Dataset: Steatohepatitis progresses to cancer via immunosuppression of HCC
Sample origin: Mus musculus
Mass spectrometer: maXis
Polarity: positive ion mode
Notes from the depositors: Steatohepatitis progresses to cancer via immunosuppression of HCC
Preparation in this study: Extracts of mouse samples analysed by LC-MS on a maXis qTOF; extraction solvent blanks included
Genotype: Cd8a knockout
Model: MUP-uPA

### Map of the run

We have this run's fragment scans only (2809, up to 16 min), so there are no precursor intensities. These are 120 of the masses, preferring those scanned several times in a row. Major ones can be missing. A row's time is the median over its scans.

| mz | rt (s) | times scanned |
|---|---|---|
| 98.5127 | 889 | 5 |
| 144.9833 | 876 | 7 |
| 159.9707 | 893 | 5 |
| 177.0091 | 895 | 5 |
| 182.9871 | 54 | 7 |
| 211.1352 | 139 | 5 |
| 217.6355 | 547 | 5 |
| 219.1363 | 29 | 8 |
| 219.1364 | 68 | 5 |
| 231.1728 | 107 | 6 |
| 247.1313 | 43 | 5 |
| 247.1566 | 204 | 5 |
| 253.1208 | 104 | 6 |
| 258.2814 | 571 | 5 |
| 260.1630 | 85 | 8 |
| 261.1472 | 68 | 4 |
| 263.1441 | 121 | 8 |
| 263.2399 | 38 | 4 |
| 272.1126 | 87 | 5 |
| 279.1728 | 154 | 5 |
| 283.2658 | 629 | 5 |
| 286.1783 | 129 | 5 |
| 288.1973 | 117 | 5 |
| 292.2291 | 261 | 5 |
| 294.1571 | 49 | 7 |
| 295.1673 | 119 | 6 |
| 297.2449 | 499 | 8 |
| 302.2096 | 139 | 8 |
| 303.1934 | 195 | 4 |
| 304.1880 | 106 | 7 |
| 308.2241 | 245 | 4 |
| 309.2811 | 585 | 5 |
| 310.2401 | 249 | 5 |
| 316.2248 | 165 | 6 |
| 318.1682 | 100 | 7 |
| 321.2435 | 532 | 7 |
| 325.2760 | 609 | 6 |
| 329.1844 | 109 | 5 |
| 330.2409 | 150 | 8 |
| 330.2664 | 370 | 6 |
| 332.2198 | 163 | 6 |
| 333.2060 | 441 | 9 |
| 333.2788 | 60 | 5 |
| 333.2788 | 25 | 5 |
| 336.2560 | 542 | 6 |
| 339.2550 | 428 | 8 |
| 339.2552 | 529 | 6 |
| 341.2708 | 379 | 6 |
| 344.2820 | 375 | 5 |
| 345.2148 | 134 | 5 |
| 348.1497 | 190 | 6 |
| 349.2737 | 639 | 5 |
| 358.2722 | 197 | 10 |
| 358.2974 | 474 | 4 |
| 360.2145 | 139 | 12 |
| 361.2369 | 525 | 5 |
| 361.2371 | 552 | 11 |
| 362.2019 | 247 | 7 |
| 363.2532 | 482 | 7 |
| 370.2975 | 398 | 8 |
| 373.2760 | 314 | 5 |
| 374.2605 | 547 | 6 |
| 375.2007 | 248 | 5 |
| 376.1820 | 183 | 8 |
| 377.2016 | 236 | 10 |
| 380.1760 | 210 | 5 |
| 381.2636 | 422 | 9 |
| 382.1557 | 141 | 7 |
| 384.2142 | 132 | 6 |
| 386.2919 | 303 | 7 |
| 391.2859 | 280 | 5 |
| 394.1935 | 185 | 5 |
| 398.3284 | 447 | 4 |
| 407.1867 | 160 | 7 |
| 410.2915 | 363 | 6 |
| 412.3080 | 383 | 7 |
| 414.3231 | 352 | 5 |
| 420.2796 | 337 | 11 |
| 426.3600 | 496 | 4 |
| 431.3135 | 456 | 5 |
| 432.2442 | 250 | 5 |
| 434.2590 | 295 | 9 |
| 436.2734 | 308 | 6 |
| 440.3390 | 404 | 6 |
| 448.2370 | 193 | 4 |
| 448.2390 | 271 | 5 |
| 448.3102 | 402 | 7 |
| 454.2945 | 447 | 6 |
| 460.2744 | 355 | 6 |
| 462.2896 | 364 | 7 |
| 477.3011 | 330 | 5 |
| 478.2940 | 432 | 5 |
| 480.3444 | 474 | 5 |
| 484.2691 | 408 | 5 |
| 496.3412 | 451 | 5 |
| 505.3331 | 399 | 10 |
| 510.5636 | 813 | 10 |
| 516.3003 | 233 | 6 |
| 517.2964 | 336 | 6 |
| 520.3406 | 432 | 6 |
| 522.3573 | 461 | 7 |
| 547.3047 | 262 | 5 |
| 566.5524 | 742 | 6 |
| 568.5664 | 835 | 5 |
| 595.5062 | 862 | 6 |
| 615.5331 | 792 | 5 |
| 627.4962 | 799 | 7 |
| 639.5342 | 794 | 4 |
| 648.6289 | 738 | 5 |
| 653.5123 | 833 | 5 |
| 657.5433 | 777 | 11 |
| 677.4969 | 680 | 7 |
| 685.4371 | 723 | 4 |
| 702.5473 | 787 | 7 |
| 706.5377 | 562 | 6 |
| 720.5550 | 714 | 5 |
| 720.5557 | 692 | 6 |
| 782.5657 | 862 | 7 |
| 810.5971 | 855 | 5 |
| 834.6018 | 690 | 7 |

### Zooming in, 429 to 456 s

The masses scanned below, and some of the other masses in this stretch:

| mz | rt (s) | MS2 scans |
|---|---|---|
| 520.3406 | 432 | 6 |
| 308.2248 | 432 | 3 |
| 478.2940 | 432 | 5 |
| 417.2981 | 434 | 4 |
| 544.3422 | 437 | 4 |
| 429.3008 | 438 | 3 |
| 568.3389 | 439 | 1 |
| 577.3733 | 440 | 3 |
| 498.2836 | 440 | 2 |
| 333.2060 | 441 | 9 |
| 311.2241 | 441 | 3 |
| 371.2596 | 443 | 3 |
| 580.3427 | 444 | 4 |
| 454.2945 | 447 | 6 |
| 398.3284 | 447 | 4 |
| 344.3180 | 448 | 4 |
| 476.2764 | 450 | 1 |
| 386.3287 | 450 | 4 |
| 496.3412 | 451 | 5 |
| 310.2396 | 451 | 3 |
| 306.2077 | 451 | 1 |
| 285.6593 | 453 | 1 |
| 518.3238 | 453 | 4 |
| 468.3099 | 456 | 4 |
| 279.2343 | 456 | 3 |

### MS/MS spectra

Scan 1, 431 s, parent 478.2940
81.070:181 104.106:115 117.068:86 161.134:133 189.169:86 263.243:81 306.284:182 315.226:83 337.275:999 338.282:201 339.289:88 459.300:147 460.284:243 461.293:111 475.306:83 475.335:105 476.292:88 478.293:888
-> Composition C23H45NO7P+; not identified further. Class: Glycerophospholipids.
Fragment ions: 478.293 = C23H45NO7P+ precursor | 460.284 = C23H43NO6P+ (loss of H2O) | 339.289 = C21H39O3+ | 338.282 = C17H41NO3P+ | 337.275 = C21H37O3+ | 306.284 = C20H36NO+ | 161.134 = C12H17+ | 104.106 = C5H14NO+ | 81.070 = C6H9+

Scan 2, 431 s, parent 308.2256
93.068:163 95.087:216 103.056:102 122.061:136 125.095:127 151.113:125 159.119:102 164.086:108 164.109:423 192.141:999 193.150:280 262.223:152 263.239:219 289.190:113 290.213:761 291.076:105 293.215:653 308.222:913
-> C18H30NO3+; most likely C18H29NO3 as [M+H]+. No structure assigned. A better scan would help confirm this.
Possible structures for C18H29NO3 [M+H]+ (probability): CCCCCc1ccc(C(=O)CCCCCCCC(=O)O)[nH]1 (in silico) (0.14) | not listed (0.86)
Fragment ions: 308.222 = C18H30NO3+ precursor | 290.213 = C18H28NO2+ (loss of H2O) | 192.141 = C12H18NO+ | 164.109 = C10H14NO+ | 159.119 = C12H15+ | 151.113 = C10H15O+ | 122.061 = C7H8NO+ | 103.056 = C8H7+ | 95.087 = C7H11+

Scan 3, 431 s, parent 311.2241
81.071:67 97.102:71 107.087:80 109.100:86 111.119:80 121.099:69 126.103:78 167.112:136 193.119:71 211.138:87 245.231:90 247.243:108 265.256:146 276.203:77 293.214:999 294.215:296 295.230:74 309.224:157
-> C18H31O4+; most likely C18H30O4 as [M+H]+. No structure assigned. A better scan would help confirm this.
Fragment ions: 293.214 = C18H29O3+ (loss of H2O) | 111.119 = C8H15+ | 109.100 = C8H13+ | 107.087 = C8H11+ | 97.102 = C7H13+ | 81.071 = C6H9+

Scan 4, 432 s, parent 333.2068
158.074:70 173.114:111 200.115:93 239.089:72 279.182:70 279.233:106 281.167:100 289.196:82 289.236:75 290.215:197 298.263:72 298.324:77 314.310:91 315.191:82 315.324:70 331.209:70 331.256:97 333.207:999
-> Comes out with scan 3, and the two masses fit one molecule, C18H30O4, as [M+H]+ there and [M+Na]+ here. So this ion is probably C18H30NaO4+.

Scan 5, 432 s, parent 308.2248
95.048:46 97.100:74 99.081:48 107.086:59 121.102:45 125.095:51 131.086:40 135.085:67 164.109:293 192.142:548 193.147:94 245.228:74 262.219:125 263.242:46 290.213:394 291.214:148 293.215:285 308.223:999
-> C18H30NO3+; most likely C18H29NO3 as [M+H]+. No structure assigned.
Possible structures for C18H29NO3 [M+H]+ (probability): CCCCCc1ccc(C(=O)CCCCCCCC(=O)O)[nH]1 (in silico) (0.15) | not listed (0.85)
Fragment ions: 308.223 = C18H30NO3+ precursor | 290.213 = C18H28NO2+ (loss of H2O) | 262.219 = C17H28NO+ (loss of CH2O2) | 192.142 = C12H18NO+ | 164.109 = C10H14NO+ | 131.086 = C10H11+ | 121.102 = C9H13+ | 107.086 = C8H11+ | 99.081 = C6H11O+ | 95.048 = C6H7O+

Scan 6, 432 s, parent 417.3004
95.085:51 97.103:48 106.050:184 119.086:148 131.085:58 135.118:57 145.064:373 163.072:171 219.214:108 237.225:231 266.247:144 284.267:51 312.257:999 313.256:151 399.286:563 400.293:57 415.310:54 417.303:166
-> C21H41N2O6+; most likely C21H40N2O6 as [M+H]+. No structure assigned. Class: Carboxylic acids and derivatives. A better scan would help confirm this.
Possible structures for C21H40N2O6 [M+H]+ (probability): CCCCCCCCCCCCCC(O)CC(=O)NCC(=O)NC(CO)C(=O)O (in silico) (0.18) | CC(C)CCCCCCCCCCC(O)CC(=O)NCC(=O)NC(CO)C(=O)O (in silico) (0.03) | not listed (0.79)
Fragment ions: 417.303 = C21H41N2O6+ precursor | 399.286 = C21H39N2O5+ (loss of H2O) | 312.257 = C18H34NO3+ | 266.247 = C17H32NO+ | 237.225 = C16H29O+ | 219.214 = C16H27+ | 163.072 = C5H11N2O4+ | 135.118 = C10H15+ | 131.085 = C10H11+ | 119.086 = C9H11+ | 106.050 = C3H8NO3+ | 97.103 = C7H13+ | 95.085 = C7H11+

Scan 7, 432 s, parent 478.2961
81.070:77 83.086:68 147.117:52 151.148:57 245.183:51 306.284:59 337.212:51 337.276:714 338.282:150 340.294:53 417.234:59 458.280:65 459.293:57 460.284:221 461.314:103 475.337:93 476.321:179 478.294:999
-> C23H45NO7P+; most likely C23H44NO7P as [M+H]+. No structure assigned. Class: Glycerophospholipids.
Fragment ions: 478.294 = C23H45NO7P+ precursor | 460.284 = C23H43NO6P+ (loss of H2O) | 337.276 = C21H37O3+ | 306.284 = C20H36NO+ | 151.148 = C11H19+ | 147.117 = C11H15+ | 83.086 = C6H11+ | 81.070 = C6H9+

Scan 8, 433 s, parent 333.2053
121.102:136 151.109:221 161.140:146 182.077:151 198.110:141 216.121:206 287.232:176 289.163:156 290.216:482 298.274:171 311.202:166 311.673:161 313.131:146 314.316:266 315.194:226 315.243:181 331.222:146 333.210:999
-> Elutes with scan 3, and the two masses fit one molecule, C18H30O4, as [M+H]+ there and [M+Na]+ here. That would make the ion C18H30NaO4+.

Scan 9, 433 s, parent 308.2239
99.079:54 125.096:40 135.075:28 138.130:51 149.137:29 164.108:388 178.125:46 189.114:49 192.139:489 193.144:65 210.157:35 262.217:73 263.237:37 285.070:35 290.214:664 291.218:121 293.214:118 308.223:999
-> C18H30NO3+; most likely C18H29NO3 as [M+H]+. No structure assigned.
Possible structures for C18H29NO3 [M+H]+ (probability): CCCCCc1ccc(C(=O)CCCCCCCC(=O)O)[nH]1 (in silico) (0.15) | not listed (0.85)
Fragment ions: 308.223 = C18H30NO3+ precursor | 290.214 = C18H28NO2+ (loss of H2O) | 262.217 = C17H28NO+ (loss of CH2O2) | 192.139 = C12H18NO+ | 178.125 = C11H16NO+ | 164.108 = C10H14NO+ | 138.130 = C9H16N+ | 125.096 = C8H13O+

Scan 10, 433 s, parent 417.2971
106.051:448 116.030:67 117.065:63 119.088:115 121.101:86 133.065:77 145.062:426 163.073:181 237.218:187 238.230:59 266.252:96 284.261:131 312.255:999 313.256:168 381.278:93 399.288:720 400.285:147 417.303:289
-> C21H41N2O6+; most likely C21H40N2O6 as [M+H]+. No structure assigned. Class: Carboxylic acids and derivatives.
Possible structures for C21H40N2O6 [M+H]+ (probability): CCCCCCCCCCCCCC(O)CC(=O)NCC(=O)NC(CO)C(=O)O (in silico) (0.20) | CC(C)CCCCCCCCCCC(O)CC(=O)NCC(=O)NC(CO)C(=O)O (in silico) (0.04) | not listed (0.76)
Fragment ions: 417.303 = C21H41N2O6+ precursor | 399.288 = C21H39N2O5+ (loss of H2O) | 381.278 = C21H37N2O4+ (loss of 2 H2O) | 312.255 = C18H34NO3+ | 284.261 = C17H34NO2+ | 266.252 = C17H32NO+ | 163.073 = C5H11N2O4+ | 145.062 = C5H9N2O3+ | 133.065 = C9H9O+ | 121.101 = C9H13+ | 119.088 = C9H11+ | 117.065 = C4H9N2O2+ | 106.051 = C3H8NO3+

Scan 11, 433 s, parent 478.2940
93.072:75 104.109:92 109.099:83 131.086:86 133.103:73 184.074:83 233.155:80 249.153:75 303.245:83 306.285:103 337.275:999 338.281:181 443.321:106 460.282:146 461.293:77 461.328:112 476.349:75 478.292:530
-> Composition C23H45NO7P+; not identified further. Class: Glycerophospholipids.
Fragment ions: 478.292 = C23H45NO7P+ precursor | 460.282 = C23H43NO6P+ (loss of H2O) | 337.275 = C21H37O3+ | 233.155 = C15H21O2+ | 184.074 = C5H15NO4P+ | 133.103 = C10H13+ | 131.086 = C10H11+ | 104.109 = C5H14NO+ | 93.072 = C7H9+

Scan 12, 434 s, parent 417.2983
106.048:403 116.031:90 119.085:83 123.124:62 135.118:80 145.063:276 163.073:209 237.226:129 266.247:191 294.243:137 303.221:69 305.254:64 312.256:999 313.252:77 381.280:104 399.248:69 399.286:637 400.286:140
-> C21H41N2O6+; most likely C21H40N2O6 as [M+H]+. No structure assigned. Class: Carboxylic acids and derivatives.
Possible structures for C21H40N2O6 [M+H]+ (probability): CCCCCCCCCCCCCC(O)CC(=O)NCC(=O)NC(CO)C(=O)O (in silico) (0.20) | CC(C)CCCCCCCCCCC(O)CC(=O)NCC(=O)NC(CO)C(=O)O (in silico) (0.04) | not listed (0.76)
Fragment ions: 399.286 = C21H39N2O5+ (loss of H2O) | 381.280 = C21H37N2O4+ (loss of 2 H2O) | 313.252 = C17H33N2O3+ | 312.256 = C18H34NO3+ | 294.243 = C18H32NO2+ | 266.247 = C17H32NO+ | 237.226 = C16H29O+ | 163.073 = C5H11N2O4+ | 145.063 = C5H9N2O3+ | 135.118 = C10H15+ | 119.085 = C9H11+

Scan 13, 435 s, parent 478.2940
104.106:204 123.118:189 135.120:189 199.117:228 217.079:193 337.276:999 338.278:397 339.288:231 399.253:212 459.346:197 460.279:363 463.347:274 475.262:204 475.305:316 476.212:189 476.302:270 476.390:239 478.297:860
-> Tentative composition C23H45NO7P+.

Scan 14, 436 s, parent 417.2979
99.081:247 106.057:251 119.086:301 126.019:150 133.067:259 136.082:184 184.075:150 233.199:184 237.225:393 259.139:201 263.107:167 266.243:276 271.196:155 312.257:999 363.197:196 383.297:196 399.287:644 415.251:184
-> C21H41N2O6+; most likely C21H40N2O6 as [M+H]+. No structure assigned. Class: Carboxylic acids and derivatives. A better scan would help confirm this.
Possible structures for C21H40N2O6 [M+H]+ (probability): CCCCCCCCCCCCCC(O)CC(=O)NCC(=O)NC(CO)C(=O)O (in silico) (0.18) | CC(C)CCCCCCCCCCC(O)CC(=O)NCC(=O)NC(CO)C(=O)O (in silico) (0.03) | not listed (0.79)
Fragment ions: 399.287 = C21H39N2O5+ (loss of H2O) | 312.257 = C18H34NO3+ | 237.225 = C16H29O+ | 184.075 = C12H10NO+ | 133.067 = C9H9O+ | 126.019 = C5H4NO3+ | 119.086 = C9H11+ | 99.081 = C6H11O+

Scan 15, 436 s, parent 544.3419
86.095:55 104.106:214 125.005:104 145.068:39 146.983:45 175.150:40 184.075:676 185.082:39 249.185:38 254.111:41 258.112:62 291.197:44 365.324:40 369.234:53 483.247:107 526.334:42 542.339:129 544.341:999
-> Tentatively the lipid LPC 20:4 (C28H50NO7P, [M+H]+).
Fragment ions: 526.334 = C28H49NO6P+ (loss of H2O) | 291.197 = C18H27O3+ | 249.185 = C16H25O2+ | 185.082 = C9H13O4+ | 175.150 = C13H19+ | 104.106 = C5H14NO+

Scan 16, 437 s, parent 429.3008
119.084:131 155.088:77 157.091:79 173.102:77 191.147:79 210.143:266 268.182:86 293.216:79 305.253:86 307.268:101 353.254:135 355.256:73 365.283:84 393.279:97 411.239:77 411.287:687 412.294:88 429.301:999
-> Tentative composition C27H41O4+. A better scan would help confirm this.
Fragment ions: 429.301 = C27H41O4+ precursor | 411.287 = C27H39O3+ (loss of H2O) | 393.279 = C27H37O2+ (loss of 2 H2O) | 365.283 = C26H37O+ (loss of CH2O2 + H2O) | 353.254 = C24H33O2+ (loss of C3H8O2) | 307.268 = C20H35O2+ | 305.253 = C20H33O2+ | 293.216 = C18H29O3+ | 155.088 = C12H11+

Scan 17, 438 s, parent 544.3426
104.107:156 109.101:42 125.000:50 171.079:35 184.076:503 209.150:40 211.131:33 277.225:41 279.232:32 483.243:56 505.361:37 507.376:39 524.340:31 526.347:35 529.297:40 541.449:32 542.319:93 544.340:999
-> C28H51NO7P+; most likely C28H50NO7P as [M+H]+. No structure assigned. Class: Glycerophospholipids.
Fragment ions: 544.340 = C28H51NO7P+ precursor | 279.232 = C18H31O2+ | 171.079 = C5H16O4P+ | 125.000 = C2H6O4P+ | 109.101 = C8H13+ | 104.107 = C5H14NO+

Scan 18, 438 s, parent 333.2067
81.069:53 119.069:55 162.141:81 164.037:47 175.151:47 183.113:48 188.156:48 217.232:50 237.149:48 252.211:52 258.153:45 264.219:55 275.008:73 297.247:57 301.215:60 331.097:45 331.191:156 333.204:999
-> Appears at about the same time as scan 3, and together they fit one molecule, C18H30O4, as [M+H]+ there and [M+Na]+ here. The ion is then C18H30NaO4+.

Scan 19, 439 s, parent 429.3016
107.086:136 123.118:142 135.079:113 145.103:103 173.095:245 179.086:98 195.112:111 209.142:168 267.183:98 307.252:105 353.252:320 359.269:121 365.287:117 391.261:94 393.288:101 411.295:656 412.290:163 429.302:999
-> Tentative composition C27H41O4+. A better scan would help confirm this.
Fragment ions: 429.302 = C27H41O4+ precursor | 411.295 = C27H39O3+ (loss of H2O) | 365.287 = C26H37O+ (loss of CH2O2 + H2O) | 353.252 = C24H33O2+ (loss of C3H8O2) | 179.086 = C14H11+ | 173.095 = C12H13O+ | 145.103 = C11H13+ | 123.118 = C9H15+ | 107.086 = C8H11+

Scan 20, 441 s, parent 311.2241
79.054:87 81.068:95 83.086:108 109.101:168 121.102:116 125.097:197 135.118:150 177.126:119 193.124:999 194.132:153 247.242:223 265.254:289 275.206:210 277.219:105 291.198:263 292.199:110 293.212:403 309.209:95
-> Tentative composition C18H31O4+. A better scan would help confirm this.
Possible structures for C18H30O4 [M+H]+ (probability): Plymuthipyranone B, CCCCCCCCCC1CC(=O)C(=C(O)CCC)C(=O)O1 (0.10) | 3-(1-hydroxyoctylidene)-6-pentyloxane-2,4-dione, CCCCCCCC(O)=C1C(=O)CC(CCCCC)OC1=O (0.04) | Cephalosporolide H, CCCCCCCC1CCC2(CC3OC(=O)C(C)(C)C3O2)O1 (0.04) | not listed (0.82)
Fragment ions: 293.212 = C18H29O3+ (loss of H2O) | 193.124 = C12H17O2+ | 135.118 = C10H15+ | 125.097 = C8H13O+ | 121.102 = C9H13+ | 109.101 = C8H13+ | 83.086 = C6H11+ | 79.054 = C6H7+

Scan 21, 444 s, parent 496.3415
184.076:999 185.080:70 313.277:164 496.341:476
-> Composition C24H51NO7P+; not identified further. Class: Glycerophospholipids.
Fragment ions: 496.341 = C24H51NO7P+ precursor | 313.277 = C19H37O3+

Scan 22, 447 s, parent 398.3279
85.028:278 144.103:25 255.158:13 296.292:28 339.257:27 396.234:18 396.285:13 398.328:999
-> Composition C23H44NO4+; not identified further. Class: Fatty Acyls.
Fragment ions: 398.328 = C23H44NO4+ precursor | 339.257 = C20H35O4+ (loss of C3H9N) | 255.158 = C14H23O4+ | 144.103 = C7H14NO2+ | 85.028 = C4H5O2+

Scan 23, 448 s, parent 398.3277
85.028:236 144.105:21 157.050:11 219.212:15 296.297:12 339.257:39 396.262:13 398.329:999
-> C23H44NO4+; most likely C23H44NO4 as [M]+. No structure assigned. Class: Fatty Acyls.
Fragment ions: 398.329 = C23H44NO4+ precursor | 339.257 = C20H35O4+ (loss of C3H9N) | 296.297 = C19H38NO+ | 219.212 = C16H27+ | 157.050 = C7H9O4+ | 85.028 = C4H5O2+

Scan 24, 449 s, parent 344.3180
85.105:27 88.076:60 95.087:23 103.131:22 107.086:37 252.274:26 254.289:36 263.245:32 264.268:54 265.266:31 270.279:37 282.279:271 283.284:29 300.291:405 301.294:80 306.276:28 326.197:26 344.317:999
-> Composition C20H42NO3+; not identified further.
Possible structures for C20H41NO3 [M+H]+ (probability): 4-(hydroxymethyl)-2-methyl-6-tetradecyl-1,3-oxazinan-5-ol, CCCCCCCCCCCCCCC1OC(C)NC(CO)C1O (0.10) | not listed (0.90)
Fragment ions: 344.317 = C20H42NO3+ precursor | 300.291 = C18H38NO2+ (loss of C2H4O) | 282.279 = C18H36NO+ (loss of C2H6O2) | 270.279 = C17H36NO+ (loss of C3H6O2) | 264.268 = C18H34N+ | 107.086 = C8H11+ | 95.087 = C7H11+ | 88.076 = C4H10NO+

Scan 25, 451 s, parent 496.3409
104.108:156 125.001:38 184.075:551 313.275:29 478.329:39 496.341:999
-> Composition C24H51NO7P+; not identified further. Class: Glycerophospholipids.
Fragment ions: 496.341 = C24H51NO7P+ precursor | 478.329 = C24H49NO6P+ (loss of H2O) | 313.275 = C19H37O3+ | 125.001 = C2H6O4P+ | 104.108 = C5H14NO+

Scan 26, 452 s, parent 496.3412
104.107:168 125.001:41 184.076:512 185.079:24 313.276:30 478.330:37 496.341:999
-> Composition C24H51NO7P+; not identified further. Class: Glycerophospholipids.
Fragment ions: 496.341 = C24H51NO7P+ precursor | 478.330 = C24H49NO6P+ (loss of H2O) | 313.276 = C19H37O3+ | 125.001 = C2H6O4P+ | 104.107 = C5H14NO+

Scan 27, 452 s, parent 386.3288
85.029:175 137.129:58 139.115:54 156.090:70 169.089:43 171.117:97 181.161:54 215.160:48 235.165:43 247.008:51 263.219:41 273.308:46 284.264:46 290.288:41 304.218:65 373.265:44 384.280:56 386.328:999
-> Composition C22H44NO4+; not identified further. A better scan would help confirm this.

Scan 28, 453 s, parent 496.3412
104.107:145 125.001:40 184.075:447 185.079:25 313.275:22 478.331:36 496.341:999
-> Composition C24H51NO7P+; not identified further. Class: Glycerophospholipids.
Fragment ions: 496.341 = C24H51NO7P+ precursor | 478.331 = C24H49NO6P+ (loss of H2O) | 313.275 = C19H37O3+ | 125.001 = C2H6O4P+ | 104.107 = C5H14NO+

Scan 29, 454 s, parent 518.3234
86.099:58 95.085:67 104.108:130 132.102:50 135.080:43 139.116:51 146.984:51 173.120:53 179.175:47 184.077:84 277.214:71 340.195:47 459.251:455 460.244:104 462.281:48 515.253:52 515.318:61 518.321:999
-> Probably LPC 16:0, C24H50NO7P, as [M+Na]+.
Fragment ions: 518.321 = C24H50NNaO7P+ precursor | 460.244 = C20H40NNaO7P+ (loss of C4H10) | 459.251 = C21H41NaO7P+ (loss of C3H9N) | 277.214 = C16H30NaO2+ | 184.077 = C12H10NO+ | 173.120 = C9H17O3+ | 132.102 = C6H14NO2+ | 104.108 = C5H14NO+

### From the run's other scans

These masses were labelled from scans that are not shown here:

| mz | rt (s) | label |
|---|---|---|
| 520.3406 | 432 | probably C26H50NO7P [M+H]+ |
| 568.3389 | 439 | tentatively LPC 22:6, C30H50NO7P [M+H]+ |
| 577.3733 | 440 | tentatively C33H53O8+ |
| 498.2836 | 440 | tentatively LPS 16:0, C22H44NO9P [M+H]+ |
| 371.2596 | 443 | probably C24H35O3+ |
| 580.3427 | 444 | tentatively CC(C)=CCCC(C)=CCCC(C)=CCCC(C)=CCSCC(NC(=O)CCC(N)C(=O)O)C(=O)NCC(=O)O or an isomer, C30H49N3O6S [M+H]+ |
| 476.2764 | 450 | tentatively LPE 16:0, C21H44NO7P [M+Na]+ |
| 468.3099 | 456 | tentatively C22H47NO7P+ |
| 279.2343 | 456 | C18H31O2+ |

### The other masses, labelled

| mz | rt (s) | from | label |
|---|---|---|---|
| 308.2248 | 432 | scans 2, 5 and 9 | probably C18H29NO3 [M+H]+ |
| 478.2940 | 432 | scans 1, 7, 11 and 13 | probably C23H44NO7P [M+H]+ |
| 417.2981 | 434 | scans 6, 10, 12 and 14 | probably C21H40N2O6 [M+H]+ |
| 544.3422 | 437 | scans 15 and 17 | tentatively LPC 20:4, C28H50NO7P [M+H]+ |
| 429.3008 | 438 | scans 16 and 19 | tentatively C27H41O4+ |
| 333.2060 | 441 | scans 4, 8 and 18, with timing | probably [M+Na]+ of the molecule that gives 311.2241 (C18H30O4) |
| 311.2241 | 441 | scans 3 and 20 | probably C18H30O4 [M+H]+ |
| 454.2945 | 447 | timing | probably [M+H]+ of the molecule that gives 476.2764 (tentatively LPE 16:0) |
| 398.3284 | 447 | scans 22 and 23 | probably C23H44NO4 [M]+ |
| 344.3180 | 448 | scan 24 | C20H42NO3+ |
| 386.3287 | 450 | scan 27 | probably C22H44NO4+ |
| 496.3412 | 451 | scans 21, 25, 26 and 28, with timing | probably [M+H]+ of the molecule that gives 518.3238 (likely LPC 16:0) |
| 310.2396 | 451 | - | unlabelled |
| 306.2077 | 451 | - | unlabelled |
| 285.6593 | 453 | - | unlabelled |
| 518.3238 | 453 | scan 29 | likely LPC 16:0, C24H50NO7P [M+Na]+ |

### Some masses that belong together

- At 441 s, 2 masses probably come from one molecule, C18H30O4: 311.2241 [M+H]+ and 333.2060 [M+Na]+.
- At 450 s, 2 masses probably come from one molecule, tentatively LPE 16:0 (C21H44NO7P): 476.2764 [M+Na]+ and 454.2945 [M+H]+.
- At 453 s, 2 masses probably come from one molecule, likely LPC 16:0 (C24H50NO7P): 518.3238 [M+Na]+ and 496.3412 [M+H]+.